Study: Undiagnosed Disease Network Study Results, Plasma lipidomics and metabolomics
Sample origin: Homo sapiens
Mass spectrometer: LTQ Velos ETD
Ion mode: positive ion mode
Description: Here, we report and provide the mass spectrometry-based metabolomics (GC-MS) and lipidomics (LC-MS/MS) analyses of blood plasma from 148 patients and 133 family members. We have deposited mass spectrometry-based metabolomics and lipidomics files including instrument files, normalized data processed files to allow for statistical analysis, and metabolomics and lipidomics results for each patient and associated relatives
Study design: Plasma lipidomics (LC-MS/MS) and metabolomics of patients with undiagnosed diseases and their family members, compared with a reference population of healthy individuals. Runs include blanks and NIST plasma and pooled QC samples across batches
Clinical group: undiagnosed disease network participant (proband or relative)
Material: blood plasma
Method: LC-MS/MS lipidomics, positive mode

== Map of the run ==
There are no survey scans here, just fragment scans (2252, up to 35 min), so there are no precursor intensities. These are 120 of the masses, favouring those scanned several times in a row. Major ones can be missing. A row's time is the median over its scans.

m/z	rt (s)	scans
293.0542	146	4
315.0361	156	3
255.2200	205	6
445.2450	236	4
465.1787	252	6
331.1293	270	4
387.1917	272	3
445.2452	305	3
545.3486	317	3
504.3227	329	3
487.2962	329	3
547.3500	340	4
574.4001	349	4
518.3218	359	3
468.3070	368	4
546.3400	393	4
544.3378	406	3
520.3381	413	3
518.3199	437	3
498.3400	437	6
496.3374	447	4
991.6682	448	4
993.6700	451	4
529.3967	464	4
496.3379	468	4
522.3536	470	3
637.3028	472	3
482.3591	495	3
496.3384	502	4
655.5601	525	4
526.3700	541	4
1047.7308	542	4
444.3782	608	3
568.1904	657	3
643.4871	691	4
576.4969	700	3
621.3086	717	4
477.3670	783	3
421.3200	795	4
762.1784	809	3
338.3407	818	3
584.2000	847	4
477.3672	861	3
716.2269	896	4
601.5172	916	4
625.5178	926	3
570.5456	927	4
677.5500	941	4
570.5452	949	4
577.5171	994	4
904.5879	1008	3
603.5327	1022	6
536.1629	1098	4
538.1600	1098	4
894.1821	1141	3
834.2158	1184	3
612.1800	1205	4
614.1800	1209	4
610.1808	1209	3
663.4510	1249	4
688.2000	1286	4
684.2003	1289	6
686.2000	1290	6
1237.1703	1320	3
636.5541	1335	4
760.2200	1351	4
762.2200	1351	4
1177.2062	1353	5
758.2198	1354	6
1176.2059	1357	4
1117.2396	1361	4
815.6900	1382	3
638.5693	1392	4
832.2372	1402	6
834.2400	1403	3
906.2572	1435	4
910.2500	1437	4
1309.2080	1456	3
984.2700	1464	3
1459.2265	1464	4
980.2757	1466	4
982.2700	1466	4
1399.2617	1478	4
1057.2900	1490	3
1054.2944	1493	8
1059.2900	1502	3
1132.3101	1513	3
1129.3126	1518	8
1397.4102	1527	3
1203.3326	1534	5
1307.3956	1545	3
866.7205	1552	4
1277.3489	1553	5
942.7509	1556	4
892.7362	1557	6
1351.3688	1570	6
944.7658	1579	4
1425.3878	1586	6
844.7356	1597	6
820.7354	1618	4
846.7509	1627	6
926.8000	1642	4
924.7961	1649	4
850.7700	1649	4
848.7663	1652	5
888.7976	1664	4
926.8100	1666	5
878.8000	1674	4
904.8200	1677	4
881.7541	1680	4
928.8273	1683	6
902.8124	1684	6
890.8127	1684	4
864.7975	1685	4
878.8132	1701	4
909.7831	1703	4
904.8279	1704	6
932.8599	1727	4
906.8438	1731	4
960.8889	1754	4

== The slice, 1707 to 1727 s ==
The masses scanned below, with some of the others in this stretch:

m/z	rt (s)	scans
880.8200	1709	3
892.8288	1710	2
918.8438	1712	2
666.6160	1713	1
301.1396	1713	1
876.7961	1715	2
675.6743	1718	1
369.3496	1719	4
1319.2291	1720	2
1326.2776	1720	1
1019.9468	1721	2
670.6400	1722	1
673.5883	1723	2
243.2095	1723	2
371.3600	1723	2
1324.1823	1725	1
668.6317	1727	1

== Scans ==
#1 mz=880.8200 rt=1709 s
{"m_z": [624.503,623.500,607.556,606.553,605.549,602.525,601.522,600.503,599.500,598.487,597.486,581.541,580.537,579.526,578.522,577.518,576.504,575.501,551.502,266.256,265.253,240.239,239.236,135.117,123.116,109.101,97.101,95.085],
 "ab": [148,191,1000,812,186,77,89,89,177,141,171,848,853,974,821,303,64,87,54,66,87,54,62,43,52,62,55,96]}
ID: The ion is C55H108NO6+. The selected precursor is its M+2 isotope peak.

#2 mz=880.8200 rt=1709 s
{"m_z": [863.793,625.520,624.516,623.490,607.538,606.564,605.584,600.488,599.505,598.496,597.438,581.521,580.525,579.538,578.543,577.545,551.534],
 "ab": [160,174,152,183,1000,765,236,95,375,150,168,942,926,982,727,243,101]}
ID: The ion is C55H108NO6+. The selected precursor is its M+2 isotope peak.

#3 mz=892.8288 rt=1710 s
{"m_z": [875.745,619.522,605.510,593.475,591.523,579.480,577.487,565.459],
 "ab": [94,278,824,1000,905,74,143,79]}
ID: Ion formula probably C56H110NO6+. Much of the strong signal is not assigned to this ion.

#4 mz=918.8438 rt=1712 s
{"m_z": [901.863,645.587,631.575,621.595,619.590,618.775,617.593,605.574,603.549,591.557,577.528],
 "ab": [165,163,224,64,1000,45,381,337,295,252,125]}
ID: Ion formula probably C58H112NO6+.

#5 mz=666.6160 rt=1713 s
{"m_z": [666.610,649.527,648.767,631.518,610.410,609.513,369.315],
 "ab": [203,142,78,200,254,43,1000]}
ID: Probably CE 18:2, C45H76O2, as [M+NH4]+. A better scan would help confirm this.
Peak formulas, by exact mass: 369.315 C26H41O+ | 666.610 C45H80NO2+ precursor

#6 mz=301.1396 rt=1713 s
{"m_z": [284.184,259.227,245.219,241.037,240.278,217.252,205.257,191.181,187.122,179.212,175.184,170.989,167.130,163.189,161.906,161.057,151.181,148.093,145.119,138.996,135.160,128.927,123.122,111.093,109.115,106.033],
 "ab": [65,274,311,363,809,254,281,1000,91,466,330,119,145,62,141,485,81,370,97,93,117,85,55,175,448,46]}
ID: Ion formula probably C16H22NaO4+. A better scan would help confirm this.

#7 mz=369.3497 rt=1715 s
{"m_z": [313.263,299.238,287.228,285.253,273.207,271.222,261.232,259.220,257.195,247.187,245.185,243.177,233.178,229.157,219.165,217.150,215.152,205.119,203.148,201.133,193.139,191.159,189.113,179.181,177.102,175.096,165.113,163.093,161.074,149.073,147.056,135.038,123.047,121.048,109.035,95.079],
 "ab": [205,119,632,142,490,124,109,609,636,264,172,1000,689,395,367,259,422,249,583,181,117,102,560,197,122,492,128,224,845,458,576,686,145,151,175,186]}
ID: The ion is C27H45+. A better scan would help confirm this. Much of the strong signal is not assigned to this ion.

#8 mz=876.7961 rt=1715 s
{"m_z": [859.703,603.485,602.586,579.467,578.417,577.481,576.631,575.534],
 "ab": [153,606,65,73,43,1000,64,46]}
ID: Ion formula probably C55H106NO6+.
Peak formulas, by exact mass: 577.481 C36H65O5+ | 602.586 C40H76NO2+

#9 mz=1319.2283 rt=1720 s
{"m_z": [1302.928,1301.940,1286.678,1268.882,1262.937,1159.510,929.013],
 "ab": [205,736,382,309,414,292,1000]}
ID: The ion is C90H160NO4+. This ion alone may not settle the call. Much of the strong signal is not assigned to this ion.

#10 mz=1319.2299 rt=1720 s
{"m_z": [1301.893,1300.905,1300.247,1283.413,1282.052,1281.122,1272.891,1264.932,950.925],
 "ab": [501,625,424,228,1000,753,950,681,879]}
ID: The ion is C90H160NO4+. This ion alone may not settle the call.

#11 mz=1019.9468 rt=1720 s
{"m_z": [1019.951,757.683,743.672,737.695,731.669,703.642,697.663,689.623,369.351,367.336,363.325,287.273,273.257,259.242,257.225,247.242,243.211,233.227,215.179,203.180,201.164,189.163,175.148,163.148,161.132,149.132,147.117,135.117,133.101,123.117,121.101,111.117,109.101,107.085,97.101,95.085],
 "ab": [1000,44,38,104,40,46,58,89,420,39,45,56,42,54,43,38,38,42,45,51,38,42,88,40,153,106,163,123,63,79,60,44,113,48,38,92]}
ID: C72H123O2+; most likely C72H122O2 as [M+H]+. No structure assigned. A better scan would help confirm this.
Peak formulas, by exact mass: 95.085 C7H11+ | 97.101 C7H13+ | 107.085 C8H11+ | 109.101 C8H13+ | 111.117 C8H15+ | 121.101 C9H13+ | 123.117 C9H15+ | 133.101 C10H13+ | 135.117 C10H15+ | 147.117 C11H15+ | 149.132 C11H17+ | 161.132 C12H17+ | 163.148 C12H19+ | 175.148 C13H19+ | 189.163 C14H21+ | 201.164 C15H21+ | 203.180 C15H23+ | 215.179 C16H23+ | 233.227 C17H29+ | 243.211 C18H27+ | 247.242 C18H31+ | 257.225 C19H29+ | 259.242 C19H31+ | 273.257 C20H33+ | 287.273 C21H35+ | 363.325 C24H43O2+ | 367.336 C27H43+ | 369.351 C27H45+ | 689.623 C48H81O2+ | 697.663 C51H85+ | 731.669 C51H87O2+ | 737.695 C54H89+ | 757.683 C53H89O2+ | 1019.951 C72H123O2+ precursor
Ranked candidates for C72H122O2 [M+H]+: CC(C)CCCC(C)C1CCC2C3CC=C4CC(CCCCCCCCC=CCCCCCCCC(=O)OC5CCC6(C)C(=CCC7C6CCC6(C)C(C(C)CCCC(C)C)CCC76)C5)CCC4(C)C3CCC12C: 0.25 | other: 0.75

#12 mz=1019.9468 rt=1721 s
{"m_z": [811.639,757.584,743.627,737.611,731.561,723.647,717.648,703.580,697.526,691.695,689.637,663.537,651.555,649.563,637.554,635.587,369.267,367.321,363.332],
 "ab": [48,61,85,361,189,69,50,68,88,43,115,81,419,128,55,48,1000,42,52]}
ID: Ion formula probably C72H123O2+. A better scan would help confirm this. Much of the strong signal is not assigned to this ion.

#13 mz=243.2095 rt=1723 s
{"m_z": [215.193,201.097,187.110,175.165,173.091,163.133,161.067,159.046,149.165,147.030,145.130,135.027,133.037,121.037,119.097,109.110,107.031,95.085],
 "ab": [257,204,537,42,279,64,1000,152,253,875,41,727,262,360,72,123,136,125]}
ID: The ion is C18H27+. A better scan would help confirm this. Much of the strong signal is not assigned to this ion.

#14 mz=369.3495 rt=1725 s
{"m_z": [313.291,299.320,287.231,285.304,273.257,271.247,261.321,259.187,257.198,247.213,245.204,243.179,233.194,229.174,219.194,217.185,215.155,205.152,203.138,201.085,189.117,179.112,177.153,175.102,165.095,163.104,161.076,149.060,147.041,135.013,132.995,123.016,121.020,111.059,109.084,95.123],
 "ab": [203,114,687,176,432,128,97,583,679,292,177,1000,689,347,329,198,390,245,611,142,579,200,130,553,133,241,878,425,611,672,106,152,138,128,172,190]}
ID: The ion is C27H45+. A better scan would help confirm this. Much of the strong signal is not assigned to this ion.

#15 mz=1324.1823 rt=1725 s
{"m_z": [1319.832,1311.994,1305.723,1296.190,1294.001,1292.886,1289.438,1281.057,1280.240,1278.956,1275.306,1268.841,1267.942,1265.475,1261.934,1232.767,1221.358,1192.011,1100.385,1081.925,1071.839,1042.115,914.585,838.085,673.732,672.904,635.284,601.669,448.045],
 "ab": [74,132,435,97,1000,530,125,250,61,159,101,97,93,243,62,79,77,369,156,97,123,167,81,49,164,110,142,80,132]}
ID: The ion is C90H156NaO4+. This ion alone may not settle the call.

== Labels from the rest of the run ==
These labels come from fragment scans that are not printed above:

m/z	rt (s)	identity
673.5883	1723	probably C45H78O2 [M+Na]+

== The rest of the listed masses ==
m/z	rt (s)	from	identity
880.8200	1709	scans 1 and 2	perhaps an isotope peak of C55H108NO6+
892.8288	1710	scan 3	tentatively C56H110NO6+ (the spectrum may be mixed)
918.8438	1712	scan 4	tentatively C58H112NO6+
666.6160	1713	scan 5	likely CE 18:2, C45H76O2 [M+NH4]+
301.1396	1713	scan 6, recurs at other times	tentatively C16H22NaO4+ (perhaps background, or a peak's tail)
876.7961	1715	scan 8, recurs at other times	tentatively C55H106NO6+ (perhaps background, or a peak's tail)
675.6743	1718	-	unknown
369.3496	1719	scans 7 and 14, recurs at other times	probably C27H45+ (the spectrum may be mixed) (perhaps background, or a peak's tail)
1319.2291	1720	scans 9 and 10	probably C90H160NO4+ (the spectrum may be mixed)
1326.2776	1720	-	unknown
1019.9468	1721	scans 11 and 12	probably C72H122O2 [M+H]+
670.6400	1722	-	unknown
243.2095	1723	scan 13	probably C18H27+ (the spectrum may be mixed)
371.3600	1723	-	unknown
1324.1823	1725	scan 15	probably C90H156NaO4+
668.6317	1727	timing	probably [M+NH4]+ of the molecule that gives 673.5883 (C45H78O2)

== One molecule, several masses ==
- At 1723 s, 2 masses probably come from one molecule, C45H78O2: 673.5883 [M+Na]+ and 668.6317 [M+NH4]+.